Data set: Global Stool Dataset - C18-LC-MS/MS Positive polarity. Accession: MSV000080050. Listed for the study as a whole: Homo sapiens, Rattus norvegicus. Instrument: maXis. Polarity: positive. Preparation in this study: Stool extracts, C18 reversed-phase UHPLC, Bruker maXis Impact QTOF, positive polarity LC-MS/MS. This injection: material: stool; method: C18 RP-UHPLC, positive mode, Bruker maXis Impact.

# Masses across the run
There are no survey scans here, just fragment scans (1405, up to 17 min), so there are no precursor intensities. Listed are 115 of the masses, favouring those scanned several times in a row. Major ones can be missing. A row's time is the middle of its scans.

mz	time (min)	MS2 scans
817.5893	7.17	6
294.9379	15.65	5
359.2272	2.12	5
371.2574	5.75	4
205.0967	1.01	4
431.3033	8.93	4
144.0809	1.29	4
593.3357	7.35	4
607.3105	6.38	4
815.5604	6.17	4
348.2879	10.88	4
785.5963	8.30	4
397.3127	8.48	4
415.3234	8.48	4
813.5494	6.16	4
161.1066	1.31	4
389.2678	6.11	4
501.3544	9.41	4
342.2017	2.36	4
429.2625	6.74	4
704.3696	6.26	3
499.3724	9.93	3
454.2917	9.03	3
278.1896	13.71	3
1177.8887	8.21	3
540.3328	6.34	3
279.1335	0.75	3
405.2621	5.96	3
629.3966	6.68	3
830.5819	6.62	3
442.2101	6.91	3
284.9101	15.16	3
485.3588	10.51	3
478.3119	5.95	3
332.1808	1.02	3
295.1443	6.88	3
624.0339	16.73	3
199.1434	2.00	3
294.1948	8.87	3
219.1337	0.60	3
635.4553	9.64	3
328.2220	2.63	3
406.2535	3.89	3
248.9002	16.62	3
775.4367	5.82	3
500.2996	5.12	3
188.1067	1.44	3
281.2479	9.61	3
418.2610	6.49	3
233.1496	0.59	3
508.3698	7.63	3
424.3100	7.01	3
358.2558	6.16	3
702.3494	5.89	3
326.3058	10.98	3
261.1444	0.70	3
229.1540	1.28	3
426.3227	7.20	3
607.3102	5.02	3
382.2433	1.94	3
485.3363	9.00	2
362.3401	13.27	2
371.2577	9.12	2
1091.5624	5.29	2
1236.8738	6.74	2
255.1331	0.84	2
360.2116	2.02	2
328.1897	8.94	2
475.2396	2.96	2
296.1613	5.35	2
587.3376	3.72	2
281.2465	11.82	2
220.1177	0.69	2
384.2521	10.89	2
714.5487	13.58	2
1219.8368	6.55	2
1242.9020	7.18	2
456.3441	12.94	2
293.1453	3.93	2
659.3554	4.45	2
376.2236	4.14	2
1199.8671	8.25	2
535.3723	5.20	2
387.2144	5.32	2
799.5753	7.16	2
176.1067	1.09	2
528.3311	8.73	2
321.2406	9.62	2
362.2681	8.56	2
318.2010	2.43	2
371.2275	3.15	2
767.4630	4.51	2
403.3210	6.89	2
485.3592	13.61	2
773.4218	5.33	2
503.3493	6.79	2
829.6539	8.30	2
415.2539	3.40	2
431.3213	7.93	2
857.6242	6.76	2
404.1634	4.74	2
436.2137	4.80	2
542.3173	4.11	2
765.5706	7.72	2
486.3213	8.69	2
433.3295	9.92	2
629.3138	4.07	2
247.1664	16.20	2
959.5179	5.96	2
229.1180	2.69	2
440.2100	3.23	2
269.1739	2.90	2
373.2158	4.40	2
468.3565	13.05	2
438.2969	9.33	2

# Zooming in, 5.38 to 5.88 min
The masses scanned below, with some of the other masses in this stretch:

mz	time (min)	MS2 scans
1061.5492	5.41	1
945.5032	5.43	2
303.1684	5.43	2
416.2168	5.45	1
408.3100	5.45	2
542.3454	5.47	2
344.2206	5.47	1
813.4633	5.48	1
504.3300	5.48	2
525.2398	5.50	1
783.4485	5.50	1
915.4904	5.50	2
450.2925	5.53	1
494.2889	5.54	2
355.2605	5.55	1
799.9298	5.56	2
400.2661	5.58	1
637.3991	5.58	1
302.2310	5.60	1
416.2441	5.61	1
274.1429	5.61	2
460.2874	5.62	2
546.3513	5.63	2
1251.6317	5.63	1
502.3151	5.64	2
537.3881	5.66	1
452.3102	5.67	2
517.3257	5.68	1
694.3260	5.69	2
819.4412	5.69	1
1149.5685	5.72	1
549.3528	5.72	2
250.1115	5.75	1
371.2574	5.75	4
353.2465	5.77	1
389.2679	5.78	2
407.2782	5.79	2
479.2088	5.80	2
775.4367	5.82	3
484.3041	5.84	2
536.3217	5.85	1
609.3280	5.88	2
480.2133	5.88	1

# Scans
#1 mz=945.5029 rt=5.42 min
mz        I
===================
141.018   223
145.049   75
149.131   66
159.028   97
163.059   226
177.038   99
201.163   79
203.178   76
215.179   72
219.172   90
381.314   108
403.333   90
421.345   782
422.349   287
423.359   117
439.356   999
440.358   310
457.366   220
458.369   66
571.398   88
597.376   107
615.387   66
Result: Likely formula C47H76O19 ([M+H]+, ion C47H77O19+). Estimated probability 0.97.
Chance of each structure for C47H76O19 [M+H]+: Kudzusaponin SA2, CC1(C)CC2C3=CCC4C5(C)CCC(OC6OC(C(=O)O)C(O)C(O)C6OC6OC(CO)C(O)C(O)C6O)C(C)(CO)C5CCC4(C)C3(C)CCC2(C)C(OC2OCC(O)C(O)C2O)C1O, p=0.20; CC1(C)CC2C3=CCC4C5(C)CCC(OC6OC(C(=O)O)C(O)C(O)C6OC6OC(CO)C(O)C(O)C6O)C(C)(CO)C5CCC4(C)C3(C)CCC2(C)C(O)C1OC1OCC(O)C(O)C1O, p=0.03; not listed, p=0.77
Peak formulas, by exact mass: 141.018 = C6H5O4+; 145.049 = C6H9O4+; 149.131 = C11H17+; 159.028 = C6H7O5+; 163.059 = C6H11O5+; 177.038 = C6H9O6+; 201.163 = C15H21+; 203.178 = C15H23+; 215.179 = C16H23+; 219.172 = C15H23O+; 381.314 = C27H41O+; 403.333 = C30H43+; 421.345 = C30H45O+; 423.359 = C30H47O+; 439.356 = C30H47O2+; 457.366 = C30H49O3+

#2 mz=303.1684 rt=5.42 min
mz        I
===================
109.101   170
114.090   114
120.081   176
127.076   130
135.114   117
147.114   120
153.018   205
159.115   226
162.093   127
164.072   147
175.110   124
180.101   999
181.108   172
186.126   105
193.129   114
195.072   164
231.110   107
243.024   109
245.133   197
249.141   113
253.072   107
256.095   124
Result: Tentative composition C17H23N2O3+. A better scan would help confirm this. Estimated probability 0.73.
Peak formulas, by exact mass: 109.101 = C8H13+ (loss of C9H10N2O3); 114.090 = C6H12NO+ (loss of C11H11NO2); 120.081 = C8H10N+ (loss of C9H13NO3); 127.076 = C7H11O2+ (loss of C10H12N2O); 135.114 = C5H15N2O2+ (loss of C12H8O); 147.114 = C6H15N2O2+ (loss of C11H8O); 159.115 = C12H15+ (loss of C5H8N2O3); 164.072 = C9H10NO2+ (loss of C8H13NO); 175.110 = C12H15O+ (loss of C5H8N2O2); 180.101 = C10H14NO2+ (loss of C7H9NO); 186.126 = C13H16N+ (loss of C4H7NO3); 231.110 = C13H15N2O2+ (loss of C4H8O)

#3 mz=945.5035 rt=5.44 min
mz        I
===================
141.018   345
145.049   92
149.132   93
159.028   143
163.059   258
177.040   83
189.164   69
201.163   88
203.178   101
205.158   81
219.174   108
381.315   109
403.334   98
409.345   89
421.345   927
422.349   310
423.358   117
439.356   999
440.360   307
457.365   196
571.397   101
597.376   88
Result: Likely formula C47H76O19 ([M+H]+, ion C47H77O19+). Estimated probability 0.97.
Chance of each structure for C47H76O19 [M+H]+: Kudzusaponin SA2, CC1(C)CC2C3=CCC4C5(C)CCC(OC6OC(C(=O)O)C(O)C(O)C6OC6OC(CO)C(O)C(O)C6O)C(C)(CO)C5CCC4(C)C3(C)CCC2(C)C(OC2OCC(O)C(O)C2O)C1O, p=0.20; CC1(C)CC2C3=CCC4C5(C)CCC(OC6OC(C(=O)O)C(O)C(O)C6OC6OC(CO)C(O)C(O)C6O)C(C)(CO)C5CCC4(C)C3(C)CCC2(C)C(O)C1OC1OCC(O)C(O)C1O, p=0.03; not listed, p=0.77
Peak formulas, by exact mass: 141.018 = C6H5O4+; 145.049 = C6H9O4+; 149.132 = C11H17+; 159.028 = C6H7O5+; 163.059 = C6H11O5+; 177.040 = C6H9O6+; 189.164 = C14H21+; 201.163 = C15H21+; 203.178 = C15H23+; 205.158 = C14H21O+; 219.174 = C15H23O+; 381.315 = C27H41O+; 403.334 = C30H43+; 409.345 = C29H45O+; 421.345 = C30H45O+; 423.358 = C30H47O+; 439.356 = C30H47O2+; 457.365 = C30H49O3+

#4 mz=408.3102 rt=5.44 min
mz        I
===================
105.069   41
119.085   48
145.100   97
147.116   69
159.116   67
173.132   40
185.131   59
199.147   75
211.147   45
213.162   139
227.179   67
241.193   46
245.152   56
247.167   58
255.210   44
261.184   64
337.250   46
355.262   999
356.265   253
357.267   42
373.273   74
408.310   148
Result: Tentatively 7alpha-hydroxy-3-oxo-5beta-cholan-24-oate, CC(CCC(=O)O)C1CCC2C3C(O)CC4CC(=O)CCC4(C)C3CCC12C or a related isomer (C24H38O4, [M+NH4]+). Estimated probability 0.67. Class: Steroids and steroid derivatives.
Peak formulas, by exact mass: 105.069 = C8H9+; 119.085 = C9H11+; 145.100 = C11H13+; 147.116 = C11H15+; 159.116 = C12H15+; 173.132 = C13H17+; 185.131 = C14H17+; 199.147 = C15H19+; 211.147 = C16H19+; 213.162 = C16H21+; 247.167 = C16H23O2+ (loss of C8H19NO2); 261.184 = C17H25O2+ (loss of C7H17NO2); 337.250 = C24H33O+; 355.262 = C24H35O2+ (loss of 2 H2O + NH3); 373.273 = C24H37O3+ (loss of H2O + NH3); 408.310 = precursor

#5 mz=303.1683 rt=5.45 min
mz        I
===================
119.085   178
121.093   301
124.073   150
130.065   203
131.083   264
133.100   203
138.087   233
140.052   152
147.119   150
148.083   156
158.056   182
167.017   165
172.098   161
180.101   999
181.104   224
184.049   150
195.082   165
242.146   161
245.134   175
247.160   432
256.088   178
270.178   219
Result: Tentative composition C17H23N2O3+. A better scan would help confirm this. Some main peaks are unassigned, so the spectrum may be mixed.

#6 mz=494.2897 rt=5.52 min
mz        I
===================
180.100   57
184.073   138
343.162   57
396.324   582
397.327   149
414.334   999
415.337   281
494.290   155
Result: Tentative composition C27H44NO5S+. A better scan would help confirm this. Estimated probability 0.80.
Peak formulas, by exact mass: 180.100 = C10H14NO2+; 396.324 = C27H42NO+ (loss of H2O4S); 414.334 = C27H44NO2+ (loss of SO3); 494.290 = precursor

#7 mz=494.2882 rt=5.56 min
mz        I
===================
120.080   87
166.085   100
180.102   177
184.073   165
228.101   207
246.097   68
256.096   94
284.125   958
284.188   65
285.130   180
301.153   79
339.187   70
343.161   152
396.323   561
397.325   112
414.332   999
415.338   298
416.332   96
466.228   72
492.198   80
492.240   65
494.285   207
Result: Tentative composition C27H44NO5S+. A better scan would help confirm this. Estimated probability 0.81.
Peak formulas, by exact mass: 120.080 = C8H10N+; 166.085 = C9H12NO2+; 180.102 = C10H14NO2+; 228.101 = C14H14NO2+; 284.188 = C15H26NO4+; 396.323 = C27H42NO+ (loss of H2O4S); 414.332 = C27H44NO2+ (loss of SO3)

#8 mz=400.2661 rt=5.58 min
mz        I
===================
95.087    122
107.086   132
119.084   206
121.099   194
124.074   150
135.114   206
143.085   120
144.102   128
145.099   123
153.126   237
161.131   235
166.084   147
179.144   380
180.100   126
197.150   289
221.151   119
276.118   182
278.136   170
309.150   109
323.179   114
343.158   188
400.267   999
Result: Tentative composition C21H38NO6+. A better scan would help confirm this. Estimated probability 0.66.
Peak formulas, by exact mass: 95.087 = C7H11+; 107.086 = C8H11+; 119.084 = C9H11+; 121.099 = C9H13+; 124.074 = C7H10NO+; 143.085 = C11H11+; 144.102 = C7H14NO2+; 145.099 = C11H13+; 153.126 = C10H17O+; 161.131 = C12H17+; 166.084 = C9H12NO2+; 179.144 = C12H19O+; 180.100 = C10H14NO2+; 221.151 = C14H21O2+ (loss of C7H17NO4); 400.267 = precursor

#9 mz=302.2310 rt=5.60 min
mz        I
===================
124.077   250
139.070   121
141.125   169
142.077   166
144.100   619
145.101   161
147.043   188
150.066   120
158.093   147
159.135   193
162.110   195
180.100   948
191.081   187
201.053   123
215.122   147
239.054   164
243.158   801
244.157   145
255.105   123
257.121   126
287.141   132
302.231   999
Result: Tentative composition C16H32NO4+. A better scan would help confirm this.

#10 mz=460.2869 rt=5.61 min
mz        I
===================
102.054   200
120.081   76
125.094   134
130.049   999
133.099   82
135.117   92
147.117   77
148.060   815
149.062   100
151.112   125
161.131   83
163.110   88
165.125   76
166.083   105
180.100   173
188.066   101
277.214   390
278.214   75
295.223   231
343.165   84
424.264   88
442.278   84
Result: Tentative composition C23H42NO8+. A better scan would help confirm this. Estimated probability 0.58.
Peak formulas, by exact mass: 125.094 = C8H13O+; 135.117 = C10H15+; 147.117 = C11H15+; 151.112 = C10H15O+; 161.131 = C12H17+; 163.110 = C11H15O+; 165.125 = C11H17O+; 180.100 = C10H14NO2+; 277.214 = C18H29O2+ (loss of C5H13NO6); 295.223 = C18H31O3+ (loss of C5H11NO5); 424.264 = C23H38NO6+ (loss of 2 H2O); 442.278 = C23H40NO7+ (loss of H2O)

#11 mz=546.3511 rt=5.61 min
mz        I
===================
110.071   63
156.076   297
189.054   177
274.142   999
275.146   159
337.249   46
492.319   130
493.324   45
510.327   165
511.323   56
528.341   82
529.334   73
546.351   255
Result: Tentative composition C30H48N3O6+. A better scan would help confirm this. Estimated probability 0.73.
Chance of each structure for C30H47N3O6 [M+H]+: CC(CCC(=O)O)C1CCC2C3C(O)CC4CC(NC(Cc5cnc[nH]5)C(=O)O)CCC4(C)C3CC(O)C12C, p=0.20; His-CA, CC(CCC(=O)NC(Cc1cnc[nH]1)C(=O)O)C1CCC2C3C(O)CC4CC(O)CCC4(C)C3CC(O)C12C, p=0.17; CC(CCC(=O)c1ncc(CC(N)C(=O)O)[nH]1)C1CCC2C3C(O)CC4CC(O)CCC4(C)C3CC(O)C12C, p=0.04; not listed, p=0.59
Peak formulas, by exact mass: 110.071 = C5H8N3+; 156.076 = C6H10N3O2+; 189.054 = C11H9O3+; 492.319 = C30H42N3O3+ (loss of 3 H2O); 510.327 = C30H44N3O4+ (loss of 2 H2O); 528.341 = C30H46N3O5+ (loss of H2O); 546.351 = precursor

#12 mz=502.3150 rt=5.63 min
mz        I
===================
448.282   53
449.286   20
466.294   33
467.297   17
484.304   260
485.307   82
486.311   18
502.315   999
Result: Tentative composition C29H44NO6+. Estimated probability 0.70.
Peak formulas, by exact mass: 448.282 = C29H38NO3+ (loss of 3 H2O); 466.294 = C29H40NO4+ (loss of 2 H2O); 484.304 = C29H42NO5+ (loss of H2O); 502.315 = precursor

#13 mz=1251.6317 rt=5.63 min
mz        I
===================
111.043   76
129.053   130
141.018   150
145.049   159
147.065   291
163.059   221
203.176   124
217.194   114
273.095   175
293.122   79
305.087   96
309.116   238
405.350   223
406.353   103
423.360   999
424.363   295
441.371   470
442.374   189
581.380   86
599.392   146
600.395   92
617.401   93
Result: Tentatively CC1OC(OC2C(OC3C(OC4C(O)C(C(=O)O)OC(OC5CCC6(C)C(CCC7(C)C6CC=C6C8CC(C)(C)CCC8(CO)C(O)CC67C)C5(C)C)C4OC4OC(CO)C(O)C(O)C4O)OC(CO)C(O)C3O)OC(C)C(O)C2O)C(O)C(O)C1O or a related isomer (C60H98O27, [M+H]+). Estimated probability 0.52.
Peak formulas, by exact mass: 111.043 = C6H7O2+; 129.053 = C6H9O3+; 141.018 = C6H5O4+; 145.049 = C6H9O4+; 147.065 = C6H11O4+; 163.059 = C6H11O5+; 217.194 = C16H25+; 273.095 = C12H17O7+; 293.122 = C12H21O8+; 305.087 = C12H17O9+; 309.116 = C12H21O9+; 405.350 = C30H45+; 423.360 = C30H47O+; 441.371 = C30H49O2+

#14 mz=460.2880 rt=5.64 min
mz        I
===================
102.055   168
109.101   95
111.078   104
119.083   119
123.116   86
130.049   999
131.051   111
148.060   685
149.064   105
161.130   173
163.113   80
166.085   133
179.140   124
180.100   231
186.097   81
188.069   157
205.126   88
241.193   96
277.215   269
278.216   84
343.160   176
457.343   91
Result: Tentative composition C23H42NO8+. A better scan would help confirm this. Estimated probability 0.57.
Peak formulas, by exact mass: 109.101 = C8H13+; 119.083 = C9H11+; 123.116 = C9H15+; 163.113 = C11H15O+; 166.085 = C9H12NO2+; 180.100 = C10H14NO2+; 188.069 = C11H10NO2+; 241.193 = C18H25+; 277.215 = C18H29O2+ (loss of C5H13NO6)

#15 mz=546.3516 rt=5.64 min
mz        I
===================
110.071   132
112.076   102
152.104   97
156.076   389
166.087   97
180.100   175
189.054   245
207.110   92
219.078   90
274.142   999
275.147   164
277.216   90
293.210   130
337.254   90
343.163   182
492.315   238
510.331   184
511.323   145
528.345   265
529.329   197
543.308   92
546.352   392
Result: Likely formula C30H47N3O6 ([M+H]+, ion C30H48N3O6+). A better scan would help confirm this. Estimated probability 0.75.
Chance of each structure for C30H47N3O6 [M+H]+: CC(CCC(=O)O)C1CCC2C3C(O)CC4CC(NC(Cc5cnc[nH]5)C(=O)O)CCC4(C)C3CC(O)C12C, p=0.23; His-CA, CC(CCC(=O)NC(Cc1cnc[nH]1)C(=O)O)C1CCC2C3C(O)CC4CC(O)CCC4(C)C3CC(O)C12C, p=0.20; CC(CCC(=O)c1ncc(CC(N)C(=O)O)[nH]1)C1CCC2C3C(O)CC4CC(O)CCC4(C)C3CC(O)C12C, p=0.04; not listed, p=0.53
Peak formulas, by exact mass: 110.071 = C5H8N3+; 112.076 = C6H10NO+; 152.104 = C4H14N3O3+; 156.076 = C6H10N3O2+; 166.087 = C9H12NO2+; 180.100 = C10H14NO2+; 189.054 = C11H9O3+; 207.110 = C11H15N2O2+; 277.216 = C18H29O2+; 293.210 = C18H29O3+; 343.163 = C19H23N2O4+; 492.315 = C30H42N3O3+ (loss of 3 H2O); 510.331 = C30H44N3O4+ (loss of 2 H2O); 528.345 = C30H46N3O5+ (loss of H2O); 529.329 = C30H45N2O6+ (loss of NH3); 546.352 = precursor

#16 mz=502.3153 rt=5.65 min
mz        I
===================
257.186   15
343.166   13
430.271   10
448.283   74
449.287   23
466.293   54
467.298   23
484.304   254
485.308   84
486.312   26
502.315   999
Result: Tentative composition C29H44NO6+. Estimated probability 0.70.
Peak formulas, by exact mass: 257.186 = C18H25O+; 430.271 = C29H36NO2+; 448.283 = C29H38NO3+ (loss of 3 H2O); 466.293 = C29H40NO4+ (loss of 2 H2O); 484.304 = C29H42NO5+ (loss of H2O); 502.315 = precursor

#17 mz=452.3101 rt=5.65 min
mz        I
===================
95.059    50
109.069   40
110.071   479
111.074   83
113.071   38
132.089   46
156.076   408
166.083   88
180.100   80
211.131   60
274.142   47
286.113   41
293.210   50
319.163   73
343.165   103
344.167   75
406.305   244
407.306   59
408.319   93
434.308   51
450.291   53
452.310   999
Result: Tentative composition C24H42N3O5+. A better scan would help confirm this. Estimated probability 0.74.
Peak formulas, by exact mass: 95.059 = C5H7N2+; 110.071 = C5H8N3+; 113.071 = C5H9N2O+; 156.076 = C6H10N3O2+; 180.100 = C10H14NO2+; 211.131 = C12H19O3+; 274.142 = C11H20N3O5+ (loss of C13H22); 293.210 = C18H29O3+ (loss of C6H13N3O2); 406.305 = C23H40N3O3+ (loss of CH2O2); 408.319 = C23H42N3O3+ (loss of CO2); 452.310 = precursor

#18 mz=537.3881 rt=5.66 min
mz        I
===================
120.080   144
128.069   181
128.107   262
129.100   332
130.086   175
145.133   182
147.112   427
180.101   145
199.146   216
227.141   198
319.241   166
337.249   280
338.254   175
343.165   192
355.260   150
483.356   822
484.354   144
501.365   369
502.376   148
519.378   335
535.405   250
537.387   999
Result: Likely Lys-CA, CC(CCC(=O)NC(CCCCN)C(=O)O)C1CCC2C3C(O)CC4CC(O)CCC4(C)C3CC(O)C12C or a close isomer (C30H52N2O6, [M+H]+). Estimated probability 0.84.
Chance of each structure for C30H52N2O6 [M+H]+: Lys-CA, CC(CCC(=O)NC(CCCCN)C(=O)O)C1CCC2C3C(O)CC4CC(O)CCC4(C)C3CC(O)C12C, p=0.27; CC(CCC(=O)NC(CCCCN)C(=O)O)C1C(O)CC2C3C(O)CC4CC(O)CCC4(C)C3CCC21C (in silico), p=0.12; not listed, p=0.61
Peak formulas, by exact mass: 120.080 = C8H10N+; 128.069 = C6H10NO2+; 128.107 = C7H14NO+; 129.100 = C6H13N2O+; 130.086 = C6H12NO2+; 145.133 = C7H17N2O+; 147.112 = C6H15N2O2+; 180.101 = C10H14NO2+; 319.241 = C19H31N2O2+; 337.249 = C19H33N2O3+; 338.254 = C16H36NO6+ (loss of C14H17N); 355.260 = C19H35N2O4+ (loss of C11H18O2); 483.356 = C30H47N2O3+ (loss of 3 H2O); 501.365 = C30H49N2O4+ (loss of 2 H2O); 519.378 = C30H51N2O5+ (loss of H2O); 537.387 = precursor

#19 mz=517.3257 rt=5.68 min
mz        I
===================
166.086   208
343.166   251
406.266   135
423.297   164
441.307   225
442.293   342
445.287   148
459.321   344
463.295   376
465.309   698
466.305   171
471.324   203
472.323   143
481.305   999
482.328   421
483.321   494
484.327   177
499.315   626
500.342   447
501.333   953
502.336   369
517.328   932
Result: Tentative composition C27H46N2NaO6+. This ion alone may not settle the call. Estimated probability 0.75.
Peak formulas, by exact mass: 166.086 = C9H12NO2+; 445.287 = C25H42NaO5+ (loss of C2H4N2O); 499.315 = C27H44N2NaO5+ (loss of H2O); 517.328 = precursor

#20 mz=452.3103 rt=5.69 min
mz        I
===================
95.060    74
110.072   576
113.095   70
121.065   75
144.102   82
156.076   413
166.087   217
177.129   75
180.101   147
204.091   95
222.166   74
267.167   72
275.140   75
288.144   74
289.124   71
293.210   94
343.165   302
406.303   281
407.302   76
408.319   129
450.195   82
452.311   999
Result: Likely formula C24H41N3O5 ([M+H]+, ion C24H42N3O5+). A better scan would help confirm this. Estimated probability 0.73.
Peak formulas, by exact mass: 95.060 = C5H7N2+; 110.072 = C5H8N3+; 113.095 = C7H13O+; 121.065 = C8H9O+; 144.102 = C7H14NO2+; 156.076 = C6H10N3O2+; 166.087 = C9H12NO2+; 180.101 = C10H14NO2+; 267.167 = C14H23N2O3+ (loss of C10H19NO2); 293.210 = C18H29O3+ (loss of C6H13N3O2); 406.303 = C23H40N3O3+ (loss of CH2O2); 408.319 = C23H42N3O3+ (loss of CO2); 452.311 = precursor

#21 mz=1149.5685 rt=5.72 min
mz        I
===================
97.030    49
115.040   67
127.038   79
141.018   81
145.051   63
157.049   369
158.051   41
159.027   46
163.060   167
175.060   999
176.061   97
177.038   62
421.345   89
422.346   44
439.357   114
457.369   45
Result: Tentatively CC(=O)OC1CC(C)(C)CC2C3=CCC4C5(C)CCC(OC6OC(C(=O)O)C(O)C(OC7OCC(O)C(O)C7OC7OC(CO)C(O)C(O)C7O)C6OC6OC(CO)C(O)C(O)C6O)C(C)(C)C5CCC4(C)C3(C)CC(O)C12CO or a related isomer (C55H88O25, [M+H]+). Estimated probability 0.51.
Peak formulas, by exact mass: 97.030 = C5H5O2+; 115.040 = C5H7O3+; 127.038 = C6H7O3+; 141.018 = C6H5O4+; 145.051 = C6H9O4+; 157.049 = C7H9O4+; 159.027 = C6H7O5+; 163.060 = C6H11O5+; 175.060 = C7H11O5+; 177.038 = C6H9O6+; 421.345 = C30H45O+; 439.357 = C30H47O2+; 457.369 = C30H49O3+

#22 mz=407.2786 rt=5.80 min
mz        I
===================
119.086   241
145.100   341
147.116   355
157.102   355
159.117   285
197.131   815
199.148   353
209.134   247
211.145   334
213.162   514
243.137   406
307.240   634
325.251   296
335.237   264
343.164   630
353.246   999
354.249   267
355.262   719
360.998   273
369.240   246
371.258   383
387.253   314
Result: [M+H]+ of C24H38O5, probably 3-alpha-7-beta-12-keto, CC(CCC(=O)O)C1CCC2C3C(O)CC4CC(O)CCC4(C)C3CC(=O)C12C. Estimated probability 0.74.
Chance of each structure for C24H38O5 [M+H]+: 3-alpha-7-beta-12-keto, CC(CCC(=O)O)C1CCC2C3C(O)CC4CC(O)CCC4(C)C3CC(=O)C12C, p=0.74; 3alpha,12beta-Dihydroxy-11-oxo-5beta-cholan-24-oic Acid, CC(CCC(=O)O)C1CCC2C3CCC4CC(O)CCC4(C)C3C(=O)C(O)C12C, p=0.06; CC(CCC(=O)O)C1CC(=O)C2C3CCC4CC(O)CCC4(C)C3CC(O)C12C, p=0.04; not listed, p=0.16
Peak formulas, by exact mass: 119.086 = C9H11+; 145.100 = C11H13+; 147.116 = C11H15+; 157.102 = C12H13+; 159.117 = C12H15+; 197.131 = C15H17+; 199.148 = C15H19+; 209.134 = C16H17+; 211.145 = C16H19+; 213.162 = C16H21+ (loss of C8H18O5); 307.240 = C23H31+; 325.251 = C23H33O+; 335.237 = C24H31O+; 353.246 = C24H33O2+ (loss of 3 H2O); 371.258 = C24H35O3+ (loss of 2 H2O)

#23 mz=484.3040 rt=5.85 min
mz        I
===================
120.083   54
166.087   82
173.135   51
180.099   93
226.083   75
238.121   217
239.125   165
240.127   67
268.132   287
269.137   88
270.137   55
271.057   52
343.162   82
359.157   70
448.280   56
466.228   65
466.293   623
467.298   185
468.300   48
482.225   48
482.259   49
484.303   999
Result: Tentative composition C29H42NO5+. A better scan would help confirm this. Estimated probability 0.67.
Peak formulas, by exact mass: 166.087 = C9H12NO2+; 238.121 = C16H16NO+; 239.125 = C13H19O4+; 268.132 = C17H18NO2+; 271.057 = C15H11O5+; 448.280 = C29H38NO3+ (loss of 2 H2O); 466.293 = C29H40NO4+ (loss of H2O); 484.303 = precursor

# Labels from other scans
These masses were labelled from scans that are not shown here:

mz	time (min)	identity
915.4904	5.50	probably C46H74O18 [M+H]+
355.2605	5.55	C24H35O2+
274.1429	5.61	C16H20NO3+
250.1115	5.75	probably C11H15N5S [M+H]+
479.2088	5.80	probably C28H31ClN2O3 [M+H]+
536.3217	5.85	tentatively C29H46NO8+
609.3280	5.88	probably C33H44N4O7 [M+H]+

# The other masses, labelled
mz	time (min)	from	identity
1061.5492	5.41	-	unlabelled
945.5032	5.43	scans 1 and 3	probably C47H76O19 [M+H]+
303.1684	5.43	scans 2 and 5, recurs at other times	tentatively C17H23N2O3+ (perhaps background, or a peak's tail)
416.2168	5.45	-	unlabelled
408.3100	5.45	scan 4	tentatively 7alpha-hydroxy-3-oxo-5beta-cholan-24-oate or an isomer, C24H38O4 [M+NH4]+
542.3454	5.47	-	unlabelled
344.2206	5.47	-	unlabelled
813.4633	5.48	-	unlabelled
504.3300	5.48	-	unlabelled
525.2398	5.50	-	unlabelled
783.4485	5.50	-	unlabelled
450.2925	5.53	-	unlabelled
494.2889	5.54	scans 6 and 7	tentatively C27H44NO5S+
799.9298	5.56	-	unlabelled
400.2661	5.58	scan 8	tentatively C21H38NO6+
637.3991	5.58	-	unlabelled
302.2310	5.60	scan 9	tentatively C16H32NO4+
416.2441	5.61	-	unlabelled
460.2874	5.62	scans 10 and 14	tentatively C23H42NO8+
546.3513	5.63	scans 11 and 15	probably C30H47N3O6 [M+H]+
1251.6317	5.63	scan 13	tentatively CC1OC(OC2C(OC3C(OC4C(O)C(C(=O)O)OC(OC5CCC6(C)C(CCC7(C)C6CC=C6C8CC(C)(C)CCC8(CO)C(O)CC67C)C5(C)C)C4OC4OC(CO)C(O)C(O)C4O)OC(CO)C(O)C3O)OC(C)C(O)C2O)C(O)C(O)C1O or an isomer, C60H98O27 [M+H]+
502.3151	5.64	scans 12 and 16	tentatively C29H44NO6+
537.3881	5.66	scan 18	likely Lys-CA or an isomer, C30H52N2O6 [M+H]+
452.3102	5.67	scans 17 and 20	probably C24H41N3O5 [M+H]+
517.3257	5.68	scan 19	tentatively C27H46N2NaO6+
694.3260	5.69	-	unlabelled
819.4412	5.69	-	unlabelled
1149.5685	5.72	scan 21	tentatively CC(=O)OC1CC(C)(C)CC2C3=CCC4C5(C)CCC(OC6OC(C(=O)O)C(O)C(OC7OCC(O)C(O)C7OC7OC(CO)C(O)C(O)C7O)C6OC6OC(CO)C(O)C(O)C6O)C(C)(C)C5CCC4(C)C3(C)CC(O)C12CO or an isomer, C55H88O25 [M+H]+
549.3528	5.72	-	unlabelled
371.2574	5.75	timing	probably [M+H-2H2O]+ of the molecule that gives 407.2782 (likely 3-alpha-7-beta-12-keto)
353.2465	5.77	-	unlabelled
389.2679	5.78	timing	probably [M+H-H2O]+ of the molecule that gives 407.2782 (likely 3-alpha-7-beta-12-keto)
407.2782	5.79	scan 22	likely 3-alpha-7-beta-12-keto, C24H38O5 [M+H]+
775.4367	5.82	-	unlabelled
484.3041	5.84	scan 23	tentatively C29H42NO5+
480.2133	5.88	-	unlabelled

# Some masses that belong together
- At 5.79 min, 3 masses probably come from one molecule, likely 3-alpha-7-beta-12-keto (C24H38O5): 407.2782 [M+H]+, 389.2679 [M+H-H2O]+ and 371.2574 [M+H-2H2O]+.